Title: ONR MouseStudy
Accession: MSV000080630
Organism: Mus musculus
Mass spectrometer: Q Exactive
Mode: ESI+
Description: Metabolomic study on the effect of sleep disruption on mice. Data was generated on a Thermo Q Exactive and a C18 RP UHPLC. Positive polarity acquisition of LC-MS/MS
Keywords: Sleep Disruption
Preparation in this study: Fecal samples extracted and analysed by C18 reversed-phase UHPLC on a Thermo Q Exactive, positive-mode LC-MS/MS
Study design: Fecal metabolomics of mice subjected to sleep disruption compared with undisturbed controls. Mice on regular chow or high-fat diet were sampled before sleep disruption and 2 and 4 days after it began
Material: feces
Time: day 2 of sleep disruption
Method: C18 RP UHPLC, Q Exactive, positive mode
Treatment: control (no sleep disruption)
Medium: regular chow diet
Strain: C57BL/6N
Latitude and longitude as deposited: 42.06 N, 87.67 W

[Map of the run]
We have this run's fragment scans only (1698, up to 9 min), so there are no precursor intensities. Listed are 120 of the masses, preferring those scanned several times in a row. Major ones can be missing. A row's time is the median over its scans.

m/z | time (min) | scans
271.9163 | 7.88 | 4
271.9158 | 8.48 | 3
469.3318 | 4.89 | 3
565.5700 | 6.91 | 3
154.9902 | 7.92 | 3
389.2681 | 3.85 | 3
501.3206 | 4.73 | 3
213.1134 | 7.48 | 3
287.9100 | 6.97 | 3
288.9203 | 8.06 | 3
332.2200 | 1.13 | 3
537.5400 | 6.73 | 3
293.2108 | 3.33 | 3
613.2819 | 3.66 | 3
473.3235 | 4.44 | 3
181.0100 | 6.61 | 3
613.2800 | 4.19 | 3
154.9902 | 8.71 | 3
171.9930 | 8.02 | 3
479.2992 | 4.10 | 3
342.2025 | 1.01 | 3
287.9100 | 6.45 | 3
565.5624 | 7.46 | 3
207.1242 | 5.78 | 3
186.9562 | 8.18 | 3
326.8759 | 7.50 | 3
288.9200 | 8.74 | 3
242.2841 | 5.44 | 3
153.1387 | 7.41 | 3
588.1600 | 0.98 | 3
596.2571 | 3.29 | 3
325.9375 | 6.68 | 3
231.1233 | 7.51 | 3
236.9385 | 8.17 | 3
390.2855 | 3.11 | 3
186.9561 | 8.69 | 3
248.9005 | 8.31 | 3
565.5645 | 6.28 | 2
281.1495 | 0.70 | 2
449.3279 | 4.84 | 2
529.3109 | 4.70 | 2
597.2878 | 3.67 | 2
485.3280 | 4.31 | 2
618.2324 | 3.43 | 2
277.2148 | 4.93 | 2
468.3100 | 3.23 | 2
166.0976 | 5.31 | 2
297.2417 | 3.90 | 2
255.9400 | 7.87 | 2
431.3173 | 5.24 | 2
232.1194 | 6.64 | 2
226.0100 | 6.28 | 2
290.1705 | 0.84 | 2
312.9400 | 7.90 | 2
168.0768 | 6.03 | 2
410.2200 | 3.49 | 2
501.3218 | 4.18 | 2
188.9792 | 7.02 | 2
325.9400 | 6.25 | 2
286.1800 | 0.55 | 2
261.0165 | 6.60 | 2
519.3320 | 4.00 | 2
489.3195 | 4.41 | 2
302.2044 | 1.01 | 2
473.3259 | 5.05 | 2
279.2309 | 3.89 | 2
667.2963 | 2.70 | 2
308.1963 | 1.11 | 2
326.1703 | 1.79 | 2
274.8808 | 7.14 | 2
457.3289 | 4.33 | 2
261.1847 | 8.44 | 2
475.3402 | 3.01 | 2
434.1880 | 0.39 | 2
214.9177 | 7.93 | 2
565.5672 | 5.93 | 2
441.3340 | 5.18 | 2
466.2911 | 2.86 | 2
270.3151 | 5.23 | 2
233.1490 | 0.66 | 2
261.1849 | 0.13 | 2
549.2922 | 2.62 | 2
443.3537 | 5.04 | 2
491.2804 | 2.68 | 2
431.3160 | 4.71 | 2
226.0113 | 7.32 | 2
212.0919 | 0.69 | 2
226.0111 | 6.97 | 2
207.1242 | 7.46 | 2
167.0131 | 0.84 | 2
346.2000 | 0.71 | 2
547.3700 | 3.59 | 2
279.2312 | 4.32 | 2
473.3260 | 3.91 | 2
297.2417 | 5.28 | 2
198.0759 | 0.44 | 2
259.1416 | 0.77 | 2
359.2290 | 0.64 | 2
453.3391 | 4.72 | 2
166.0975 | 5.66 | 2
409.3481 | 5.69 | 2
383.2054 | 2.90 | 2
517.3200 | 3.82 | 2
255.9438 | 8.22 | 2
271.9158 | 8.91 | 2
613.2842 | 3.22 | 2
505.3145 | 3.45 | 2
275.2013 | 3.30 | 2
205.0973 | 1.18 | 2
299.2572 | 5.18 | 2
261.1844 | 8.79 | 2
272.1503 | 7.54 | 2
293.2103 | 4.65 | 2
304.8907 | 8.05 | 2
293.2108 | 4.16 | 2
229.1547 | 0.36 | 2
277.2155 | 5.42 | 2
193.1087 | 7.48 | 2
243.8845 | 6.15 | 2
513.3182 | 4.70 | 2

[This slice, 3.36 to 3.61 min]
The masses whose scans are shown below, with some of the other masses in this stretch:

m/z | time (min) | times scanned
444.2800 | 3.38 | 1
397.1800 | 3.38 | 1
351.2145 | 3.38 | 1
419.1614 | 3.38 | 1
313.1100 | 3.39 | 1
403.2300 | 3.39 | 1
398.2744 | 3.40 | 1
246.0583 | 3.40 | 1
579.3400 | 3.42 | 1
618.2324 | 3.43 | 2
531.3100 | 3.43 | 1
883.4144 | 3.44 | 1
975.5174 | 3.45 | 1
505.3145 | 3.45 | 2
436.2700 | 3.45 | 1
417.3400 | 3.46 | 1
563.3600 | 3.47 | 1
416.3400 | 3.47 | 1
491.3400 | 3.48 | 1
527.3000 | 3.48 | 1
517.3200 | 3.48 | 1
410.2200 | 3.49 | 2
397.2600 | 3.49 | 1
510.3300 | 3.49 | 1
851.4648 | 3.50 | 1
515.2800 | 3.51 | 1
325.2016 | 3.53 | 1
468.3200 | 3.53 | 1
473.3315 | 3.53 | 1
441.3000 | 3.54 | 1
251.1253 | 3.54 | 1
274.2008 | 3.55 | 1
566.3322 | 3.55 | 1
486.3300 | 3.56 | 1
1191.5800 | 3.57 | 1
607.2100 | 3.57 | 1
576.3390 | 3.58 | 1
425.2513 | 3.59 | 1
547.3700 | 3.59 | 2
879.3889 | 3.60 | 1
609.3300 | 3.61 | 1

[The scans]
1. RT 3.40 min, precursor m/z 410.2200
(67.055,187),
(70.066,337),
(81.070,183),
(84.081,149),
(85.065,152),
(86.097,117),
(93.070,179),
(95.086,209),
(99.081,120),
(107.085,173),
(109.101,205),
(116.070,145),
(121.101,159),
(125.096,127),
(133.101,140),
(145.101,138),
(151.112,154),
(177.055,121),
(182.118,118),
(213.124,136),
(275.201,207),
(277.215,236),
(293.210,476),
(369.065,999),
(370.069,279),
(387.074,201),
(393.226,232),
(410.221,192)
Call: Best ion formula, uncertain: C18H36NO7S+. A better scan would help confirm this. Confidence 0.88.
Peaks:
410.221 = precursor
182.118 = C10H16NO2+
177.055 = C10H9O3+
151.112 = C10H15O+
145.101 = C11H13+
133.101 = C10H13+
125.096 = C8H13O+
109.101 = C8H13+
107.085 = C8H11+
99.081 = C6H11O+
95.086 = C7H11+
93.070 = C7H9+
85.065 = C5H9O+
81.070 = C6H9+
67.055 = C5H7+

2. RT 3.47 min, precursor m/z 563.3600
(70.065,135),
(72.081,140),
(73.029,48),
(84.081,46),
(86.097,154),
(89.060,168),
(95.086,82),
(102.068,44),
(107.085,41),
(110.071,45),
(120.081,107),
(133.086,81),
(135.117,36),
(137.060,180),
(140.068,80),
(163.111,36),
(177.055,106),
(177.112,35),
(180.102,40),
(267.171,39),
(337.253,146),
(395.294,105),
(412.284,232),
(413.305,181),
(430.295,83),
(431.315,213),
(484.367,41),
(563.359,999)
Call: Mass differences fit C5H8O4 to 431.315. Small ions: 135.117 C10H15+, 120.081 C8H10N+, 107.085 C8H11+, 95.086 C7H11+, 89.060 C4H9O2+, 86.097 C5H12N+, 84.081 C5H10N+, 73.029 C3H5O2+, 72.081 C4H10N+, 70.065 C4H8N+. Possible markers: 120.081 (phenylalanine immonium), 89.060 (polyethylene glycol unit), 86.097 (leucine or isoleucine immonium).

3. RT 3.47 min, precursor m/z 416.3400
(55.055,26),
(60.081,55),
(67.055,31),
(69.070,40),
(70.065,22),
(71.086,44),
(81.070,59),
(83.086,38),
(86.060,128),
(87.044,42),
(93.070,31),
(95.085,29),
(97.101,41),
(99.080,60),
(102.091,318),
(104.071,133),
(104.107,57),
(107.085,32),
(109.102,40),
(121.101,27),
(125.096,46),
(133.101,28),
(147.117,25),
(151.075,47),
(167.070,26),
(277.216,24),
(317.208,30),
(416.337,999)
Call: Best ion formula, uncertain: C23H46NO5+. A better scan would help confirm this. Confidence 0.63.
Peaks:
416.337 = precursor
167.070 = C9H11O3+
151.075 = C9H11O2+
147.117 = C11H15+
133.101 = C10H13+
125.096 = C8H13O+
109.102 = C8H13+
107.085 = C8H11+
104.107 = C5H14NO+
104.071 = C4H10NO2+
102.091 = C5H12NO+
99.080 = C6H11O+
97.101 = C7H13+
95.085 = C7H11+
93.070 = C7H9+
87.044 = C4H7O2+
86.060 = C4H8NO+
83.086 = C6H11+
81.070 = C6H9+
71.086 = C5H11+
70.065 = C4H8N+
69.070 = C5H9+
67.055 = C5H7+
60.081 = C3H10N+
55.055 = C4H7+

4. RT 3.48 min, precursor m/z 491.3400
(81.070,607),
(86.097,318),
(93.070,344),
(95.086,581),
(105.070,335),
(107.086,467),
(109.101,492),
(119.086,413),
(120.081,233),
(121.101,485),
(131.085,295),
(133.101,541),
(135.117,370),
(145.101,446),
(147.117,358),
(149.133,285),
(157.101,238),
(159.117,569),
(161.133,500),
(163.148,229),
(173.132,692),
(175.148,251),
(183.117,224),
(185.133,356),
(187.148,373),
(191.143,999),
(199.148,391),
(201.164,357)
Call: Small ions: 163.148 C12H19+, 161.133 C12H17+, 159.117 C12H15+, 157.101 C12H13+, 149.133 C11H17+, 147.117 C11H15+, 145.101 C11H13+, 135.117 C10H15+, 133.101 C10H13+, 131.085 C10H11+, 120.081 C8H10N+, 119.086 C9H11+, 109.101 C8H13+, 107.086 C8H11+, 105.070 C8H9+, 95.086 C7H11+, 93.070 C7H9+, 86.097 C5H12N+, 81.070 C6H9+. Possible markers: 120.081 (phenylalanine immonium), 86.097 (leucine or isoleucine immonium).

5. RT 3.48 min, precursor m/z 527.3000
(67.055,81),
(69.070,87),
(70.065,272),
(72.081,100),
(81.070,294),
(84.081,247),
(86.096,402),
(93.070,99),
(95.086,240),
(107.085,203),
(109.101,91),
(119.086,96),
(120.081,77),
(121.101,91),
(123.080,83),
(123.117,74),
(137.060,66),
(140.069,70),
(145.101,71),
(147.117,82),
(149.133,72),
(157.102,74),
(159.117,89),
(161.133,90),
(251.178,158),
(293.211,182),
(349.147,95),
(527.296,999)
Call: Small ions: 161.133 C12H17+, 159.117 C12H15+, 157.102 C12H13+, 149.133 C11H17+, 147.117 C11H15+, 145.101 C11H13+, 123.117 C9H15+, 120.081 C8H10N+, 119.086 C9H11+, 109.101 C8H13+, 107.085 C8H11+, 95.086 C7H11+, 93.070 C7H9+, 86.096 C5H12N+, 84.081 C5H10N+, 81.070 C6H9+, 72.081 C4H10N+, 70.065 C4H8N+, 69.070 C5H9+, 67.055 C5H7+. Possible markers: 120.081 (phenylalanine immonium), 86.096 (leucine or isoleucine immonium), 84.081 (lysine or pipecolate immonium).

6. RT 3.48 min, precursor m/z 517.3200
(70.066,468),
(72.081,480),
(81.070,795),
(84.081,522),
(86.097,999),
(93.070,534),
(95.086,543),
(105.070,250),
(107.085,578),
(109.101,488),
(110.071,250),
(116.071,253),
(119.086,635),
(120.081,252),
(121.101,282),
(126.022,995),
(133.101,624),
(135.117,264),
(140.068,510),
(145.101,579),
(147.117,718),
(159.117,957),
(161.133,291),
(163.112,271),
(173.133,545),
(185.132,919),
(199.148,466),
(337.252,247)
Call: Small ions: 173.133 C13H17+, 161.133 C12H17+, 159.117 C12H15+, 147.117 C11H15+, 145.101 C11H13+, 135.117 C10H15+, 133.101 C10H13+, 120.081 C8H10N+, 119.086 C9H11+, 116.071 C5H10NO2+, 109.101 C8H13+, 107.085 C8H11+, 105.070 C8H9+, 95.086 C7H11+, 93.070 C7H9+, 86.097 C5H12N+, 84.081 C5H10N+, 81.070 C6H9+, 72.081 C4H10N+, 70.066 C4H8N+. Possible markers: 120.081 (phenylalanine immonium), 86.097 (leucine or isoleucine immonium), 84.081 (lysine or pipecolate immonium).

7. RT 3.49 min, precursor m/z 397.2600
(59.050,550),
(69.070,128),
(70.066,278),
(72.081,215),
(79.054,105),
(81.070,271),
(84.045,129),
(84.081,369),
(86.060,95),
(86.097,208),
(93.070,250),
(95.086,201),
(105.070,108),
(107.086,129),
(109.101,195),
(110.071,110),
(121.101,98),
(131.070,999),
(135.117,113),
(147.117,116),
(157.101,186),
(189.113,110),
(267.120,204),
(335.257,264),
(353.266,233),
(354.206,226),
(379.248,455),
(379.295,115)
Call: Mass differences fit H2O to 379.248. Formula candidates: C23H33N4O2+ 0.60. The first would be C23H32N4O2 as [M+H]+. If C23H33N4O2+: fragments: 379.248 C23H31N4O+, 189.113 C10H13N4+, 157.101 C12H13+, 147.117 C11H15+, 135.117 C10H15+, 110.071 C5H8N3+, 109.101 C8H13+, 107.086 C8H11+, 105.070 C8H9+, 95.086 C7H11+, 93.070 C7H9+, 86.097 C5H12N+, 86.060 C4H8NO+, 84.081 C5H10N+, 84.045 C4H6NO+, 81.070 C6H9+, 79.054 C6H7+, 72.081 C4H10N+, 70.066 C4H8N+, 69.070 C5H9+, 59.050 C3H7O+.

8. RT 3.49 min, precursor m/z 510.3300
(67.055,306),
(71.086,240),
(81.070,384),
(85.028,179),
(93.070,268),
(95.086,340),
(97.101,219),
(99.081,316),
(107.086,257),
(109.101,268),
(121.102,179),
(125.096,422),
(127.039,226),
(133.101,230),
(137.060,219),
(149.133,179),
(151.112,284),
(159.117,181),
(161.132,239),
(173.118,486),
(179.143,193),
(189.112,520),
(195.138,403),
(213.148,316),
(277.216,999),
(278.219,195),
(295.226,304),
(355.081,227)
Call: C24H48NO10+; most likely C24H44O10 as [M+NH4]+. No structure assigned. Confidence 0.89.
Peaks:
277.216 = C18H29O2+
213.148 = C12H21O3+
195.138 = C12H19O2+
189.112 = C9H17O4+
179.143 = C12H19O+
173.118 = C9H17O3+
161.132 = C12H17+
159.117 = C12H15+
151.112 = C10H15O+
149.133 = C11H17+
137.060 = C8H9O2+
133.101 = C10H13+
127.039 = C6H7O3+
125.096 = C8H13O+
109.101 = C8H13+
107.086 = C8H11+
99.081 = C6H11O+
97.101 = C7H13+
95.086 = C7H11+
93.070 = C7H9+
85.028 = C4H5O2+
81.070 = C6H9+
71.086 = C5H11+
67.055 = C5H7+

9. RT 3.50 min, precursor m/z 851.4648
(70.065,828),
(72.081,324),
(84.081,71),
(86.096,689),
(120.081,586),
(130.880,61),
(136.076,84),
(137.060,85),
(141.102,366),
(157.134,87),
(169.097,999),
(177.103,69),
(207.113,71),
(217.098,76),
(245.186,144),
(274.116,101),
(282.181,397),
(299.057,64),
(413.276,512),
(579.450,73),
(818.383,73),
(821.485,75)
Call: C43H63N8O10+; most likely C43H62N8O10 as [M+H]+. No structure assigned. Confidence 0.86.
Ranked candidates for C43H62N8O10 [M+H]+:
CC(C)CC(NC(=O)C(CC(C)C)NC(=O)C(C)NC(=O)C1CCCN1C(=O)C(Cc1ccccc1)NC(=O)CNC(=O)C(CO)NC(=O)C(N)Cc1ccccc1)C(=O)O (in silico) (10%)
none of these (90%)
Peaks:
282.181 = C14H24N3O3+
245.186 = C12H25N2O3+
217.098 = C12H13N2O2+
207.113 = C11H15N2O2+
177.103 = C10H13N2O+
169.097 = C8H13N2O2+
157.134 = C8H17N2O+
141.102 = C7H13N2O+
137.060 = C8H9O2+
136.076 = C8H10NO+
120.081 = C8H10N+
86.096 = C5H12N+
84.081 = C5H10N+
72.081 = C4H10N+
70.065 = C4H8N+

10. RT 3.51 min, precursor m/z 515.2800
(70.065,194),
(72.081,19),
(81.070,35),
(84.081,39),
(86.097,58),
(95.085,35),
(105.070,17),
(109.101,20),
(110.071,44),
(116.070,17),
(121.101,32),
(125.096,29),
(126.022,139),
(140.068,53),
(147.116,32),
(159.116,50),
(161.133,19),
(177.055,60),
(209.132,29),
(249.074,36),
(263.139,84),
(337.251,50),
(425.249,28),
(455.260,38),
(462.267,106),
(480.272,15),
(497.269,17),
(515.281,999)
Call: Mass differences fit C2H4O2 to 455.260. Small ions: 161.133 C12H17+, 116.070 C5H10NO2+, 109.101 C8H13+, 105.070 C8H9+, 95.085 C7H11+, 86.097 C5H12N+, 84.081 C5H10N+, 81.070 C6H9+, 72.081 C4H10N+, 70.065 C4H8N+. Possible markers: 86.097 (leucine or isoleucine immonium), 84.081 (lysine or pipecolate immonium), 70.065 (proline immonium).

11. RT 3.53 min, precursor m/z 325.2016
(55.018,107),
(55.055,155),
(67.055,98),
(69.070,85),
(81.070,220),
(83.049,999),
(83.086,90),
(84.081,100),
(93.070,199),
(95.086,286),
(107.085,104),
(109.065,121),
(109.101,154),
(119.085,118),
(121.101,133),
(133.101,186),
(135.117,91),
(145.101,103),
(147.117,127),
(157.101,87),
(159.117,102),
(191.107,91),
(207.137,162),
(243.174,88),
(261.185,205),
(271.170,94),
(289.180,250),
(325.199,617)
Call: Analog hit: FA 18:2;O3 | [M+H-H2O]+ | delta +13.9793 | +O -H2. (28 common, 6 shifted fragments) That gives C18H29O5+. Treat the relationship as a lead only.
Peaks:
325.199 = precursor
289.180 = C18H25O3+ loss of 2 H2O
271.170 = C18H23O2+ loss of 3 H2O
243.174 = C17H23O+
191.107 = C12H15O2+
159.117 = C12H15+
147.117 = C11H15+
145.101 = C11H13+
135.117 = C10H15+
133.101 = C10H13+
119.085 = C9H11+
109.101 = C8H13+
109.065 = C7H9O+
107.085 = C8H11+
95.086 = C7H11+
93.070 = C7H9+
83.086 = C6H11+
83.049 = C5H7O+
81.070 = C6H9+
69.070 = C5H9+
67.055 = C5H7+
55.055 = C4H7+

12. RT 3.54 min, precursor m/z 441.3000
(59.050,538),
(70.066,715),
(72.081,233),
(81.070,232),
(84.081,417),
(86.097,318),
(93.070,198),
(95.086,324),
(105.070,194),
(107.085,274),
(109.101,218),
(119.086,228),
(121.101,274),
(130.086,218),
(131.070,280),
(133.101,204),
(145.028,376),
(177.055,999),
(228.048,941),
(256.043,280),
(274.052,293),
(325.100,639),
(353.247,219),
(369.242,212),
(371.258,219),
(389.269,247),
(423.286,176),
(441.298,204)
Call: Small ions: 133.101 C10H13+, 119.086 C9H11+, 109.101 C8H13+, 107.085 C8H11+, 105.070 C8H9+, 95.086 C7H11+, 93.070 C7H9+, 86.097 C5H12N+, 84.081 C5H10N+, 81.070 C6H9+, 72.081 C4H10N+, 70.066 C4H8N+, 59.050 C3H7O+. Possible markers: 86.097 (leucine or isoleucine immonium), 84.081 (lysine or pipecolate immonium), 70.066 (proline immonium).

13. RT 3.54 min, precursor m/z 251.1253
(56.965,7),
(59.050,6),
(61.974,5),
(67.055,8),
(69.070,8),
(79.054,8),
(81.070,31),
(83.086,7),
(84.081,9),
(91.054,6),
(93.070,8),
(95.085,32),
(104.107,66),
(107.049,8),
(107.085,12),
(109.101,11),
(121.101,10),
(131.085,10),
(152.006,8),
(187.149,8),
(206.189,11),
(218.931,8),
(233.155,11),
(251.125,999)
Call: Small ions: 109.101 C8H13+, 104.107 C5H14NO+, 95.085 C7H11+, 93.070 C7H9+, 84.081 C5H10N+, 83.086 C6H11+, 81.070 C6H9+, 79.054 C6H7+, 69.070 C5H9+, 67.055 C5H7+, 59.050 C3H7O+. Possible markers: 104.107 (choline).

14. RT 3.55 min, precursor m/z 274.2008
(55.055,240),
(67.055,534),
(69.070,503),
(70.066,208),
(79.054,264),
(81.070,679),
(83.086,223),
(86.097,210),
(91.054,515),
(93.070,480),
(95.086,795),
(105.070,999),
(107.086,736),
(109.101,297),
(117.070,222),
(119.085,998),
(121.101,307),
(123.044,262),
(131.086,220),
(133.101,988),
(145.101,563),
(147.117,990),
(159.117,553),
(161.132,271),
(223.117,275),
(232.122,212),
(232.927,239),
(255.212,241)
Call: C14H28NO4+; most likely C14H27NO4 as [M+H]+. No structure assigned. Confidence 0.71.
Peaks:
161.132 = C12H17+
159.117 = C12H15+
147.117 = C11H15+
145.101 = C11H13+
133.101 = C10H13+
131.086 = C10H11+
123.044 = C7H7O2+
119.085 = C9H11+
117.070 = C9H9+
109.101 = C8H13+
107.086 = C8H11+
105.070 = C8H9+
95.086 = C7H11+
93.070 = C7H9+
91.054 = C7H7+
86.097 = C5H12N+
83.086 = C6H11+
81.070 = C6H9+
79.054 = C6H7+
70.066 = C4H8N+
69.070 = C5H9+
67.055 = C5H7+
55.055 = C4H7+

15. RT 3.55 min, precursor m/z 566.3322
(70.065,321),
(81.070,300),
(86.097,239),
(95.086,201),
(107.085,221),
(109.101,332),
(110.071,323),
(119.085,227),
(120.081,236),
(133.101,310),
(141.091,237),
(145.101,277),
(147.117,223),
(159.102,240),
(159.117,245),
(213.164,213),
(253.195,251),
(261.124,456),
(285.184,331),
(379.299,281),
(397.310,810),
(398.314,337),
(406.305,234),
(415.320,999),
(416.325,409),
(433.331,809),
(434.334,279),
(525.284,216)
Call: Best ion formula, uncertain: C27H52NO9S+. Confidence 0.81.
Peaks:
285.184 = C19H25O2+
253.195 = C19H25+
213.164 = C16H21+
159.117 = C12H15+
159.102 = C8H15O3+
147.117 = C11H15+
145.101 = C11H13+
141.091 = C8H13O2+
133.101 = C10H13+
119.085 = C9H11+
109.101 = C8H13+
107.085 = C8H11+
95.086 = C7H11+
81.070 = C6H9+

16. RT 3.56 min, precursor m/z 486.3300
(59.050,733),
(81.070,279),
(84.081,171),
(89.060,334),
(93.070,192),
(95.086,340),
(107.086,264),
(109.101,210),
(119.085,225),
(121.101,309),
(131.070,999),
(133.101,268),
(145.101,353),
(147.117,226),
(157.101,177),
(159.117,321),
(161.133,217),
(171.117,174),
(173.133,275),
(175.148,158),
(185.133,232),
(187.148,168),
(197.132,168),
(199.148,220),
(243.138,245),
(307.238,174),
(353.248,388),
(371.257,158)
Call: Small ions: 173.133 C13H17+, 171.117 C13H15+, 161.133 C12H17+, 159.117 C12H15+, 157.101 C12H13+, 147.117 C11H15+, 145.101 C11H13+, 133.101 C10H13+, 119.085 C9H11+, 109.101 C8H13+, 107.086 C8H11+, 95.086 C7H11+, 93.070 C7H9+, 89.060 C4H9O2+, 84.081 C5H10N+, 81.070 C6H9+, 59.050 C3H7O+. Possible markers: 89.060 (polyethylene glycol unit), 84.081 (lysine or pipecolate immonium).

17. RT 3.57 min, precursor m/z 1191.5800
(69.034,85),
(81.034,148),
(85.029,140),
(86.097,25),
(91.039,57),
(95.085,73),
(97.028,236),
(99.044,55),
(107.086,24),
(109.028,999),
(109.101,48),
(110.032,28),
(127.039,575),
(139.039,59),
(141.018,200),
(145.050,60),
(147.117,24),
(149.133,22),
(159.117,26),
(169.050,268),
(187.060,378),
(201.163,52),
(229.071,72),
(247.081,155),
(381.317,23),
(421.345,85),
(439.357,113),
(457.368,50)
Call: The ion is C57H91O26+. Confidence 0.98. Likely class: Organooxygen compounds.
Peaks:
457.368 = C30H49O3+
439.357 = C30H47O2+
421.345 = C30H45O+
247.081 = C10H15O7+
229.071 = C10H13O6+
201.163 = C15H21+
187.060 = C8H11O5+
169.050 = C8H9O4+
145.050 = C6H9O4+
141.018 = C6H5O4+
139.039 = C7H7O3+
127.039 = C6H7O3+
109.101 = C8H13+
109.028 = C6H5O2+
99.044 = C5H7O2+
97.028 = C5H5O2+
95.085 = C7H11+
91.039 = C3H7O3+
85.029 = C4H5O2+
81.034 = C5H5O+
69.034 = C4H5O+

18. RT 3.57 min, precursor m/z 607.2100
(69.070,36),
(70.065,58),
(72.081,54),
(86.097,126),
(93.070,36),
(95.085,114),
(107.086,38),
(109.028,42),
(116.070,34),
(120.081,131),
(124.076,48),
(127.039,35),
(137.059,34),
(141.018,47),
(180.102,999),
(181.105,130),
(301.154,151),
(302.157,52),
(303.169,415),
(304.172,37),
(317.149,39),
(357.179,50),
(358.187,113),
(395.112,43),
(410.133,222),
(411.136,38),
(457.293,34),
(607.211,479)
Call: Small ions: 120.081 C8H10N+, 95.085 C7H11+, 86.097 C5H12N+, 72.081 C4H10N+, 70.065 C4H8N+. Formula candidates: C23H35N4O15+ 0.09.

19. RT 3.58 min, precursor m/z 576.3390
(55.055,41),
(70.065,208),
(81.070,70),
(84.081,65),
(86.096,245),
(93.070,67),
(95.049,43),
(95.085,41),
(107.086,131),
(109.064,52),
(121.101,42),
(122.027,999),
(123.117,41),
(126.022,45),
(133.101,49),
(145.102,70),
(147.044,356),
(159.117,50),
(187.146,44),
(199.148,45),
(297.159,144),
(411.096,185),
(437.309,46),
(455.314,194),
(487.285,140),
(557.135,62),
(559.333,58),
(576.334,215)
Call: Best ion formula, uncertain: C29H46N5O7+. The call may need more than this one scan.

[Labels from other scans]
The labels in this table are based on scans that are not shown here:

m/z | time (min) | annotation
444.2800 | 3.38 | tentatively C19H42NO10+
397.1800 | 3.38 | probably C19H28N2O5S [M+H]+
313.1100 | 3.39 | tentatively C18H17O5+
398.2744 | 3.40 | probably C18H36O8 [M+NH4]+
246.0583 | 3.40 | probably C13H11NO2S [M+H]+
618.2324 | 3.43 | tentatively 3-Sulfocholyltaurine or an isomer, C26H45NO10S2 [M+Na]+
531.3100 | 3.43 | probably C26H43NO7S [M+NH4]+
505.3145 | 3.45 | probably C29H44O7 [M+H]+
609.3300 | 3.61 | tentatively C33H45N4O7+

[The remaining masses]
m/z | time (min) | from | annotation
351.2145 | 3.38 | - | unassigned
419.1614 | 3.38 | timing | probably [M+Na]+ of the molecule that gives 397.1800 (C19H28N2O5S)
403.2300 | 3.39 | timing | probably [M+Na]+ of the molecule that gives 398.2744 (C18H36O8)
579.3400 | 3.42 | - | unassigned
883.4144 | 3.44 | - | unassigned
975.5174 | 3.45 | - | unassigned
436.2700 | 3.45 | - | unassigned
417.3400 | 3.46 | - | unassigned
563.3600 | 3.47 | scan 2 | unassigned
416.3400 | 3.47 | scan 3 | tentatively C23H46NO5+
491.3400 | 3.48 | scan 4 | unassigned
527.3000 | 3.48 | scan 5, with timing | probably [M+Na]+ of the molecule that gives 505.3145 (C29H44O7)
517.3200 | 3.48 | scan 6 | unassigned
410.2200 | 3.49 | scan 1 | tentatively C18H36NO7S+
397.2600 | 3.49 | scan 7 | unassigned
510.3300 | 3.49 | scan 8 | probably C24H44O10 [M+NH4]+
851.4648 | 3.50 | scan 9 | probably C43H62N8O10 [M+H]+
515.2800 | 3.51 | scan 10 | unassigned
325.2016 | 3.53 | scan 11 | C18H29O5+
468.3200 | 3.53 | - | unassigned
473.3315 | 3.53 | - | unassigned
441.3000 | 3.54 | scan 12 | unassigned
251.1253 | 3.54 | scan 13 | unassigned
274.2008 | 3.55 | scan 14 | probably C14H27NO4 [M+H]+
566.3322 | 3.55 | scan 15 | tentatively C27H52NO9S+
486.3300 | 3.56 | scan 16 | unassigned
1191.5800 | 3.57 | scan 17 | C57H91O26+
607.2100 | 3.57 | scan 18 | unassigned
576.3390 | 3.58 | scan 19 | tentatively C29H46N5O7+
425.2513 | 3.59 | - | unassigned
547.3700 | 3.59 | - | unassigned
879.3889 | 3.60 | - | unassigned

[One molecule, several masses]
- At 3.38 min, 2 masses probably come from one molecule, C19H28N2O5S: 397.1800 [M+H]+ and 419.1614 [M+Na]+.
- At 3.40 min, 2 masses probably come from one molecule, C18H36O8: 398.2744 [M+NH4]+ and 403.2300 [M+Na]+.
- At 3.45 min, 2 masses probably come from one molecule, C29H44O7: 505.3145 [M+H]+ and 527.3000 [M+Na]+.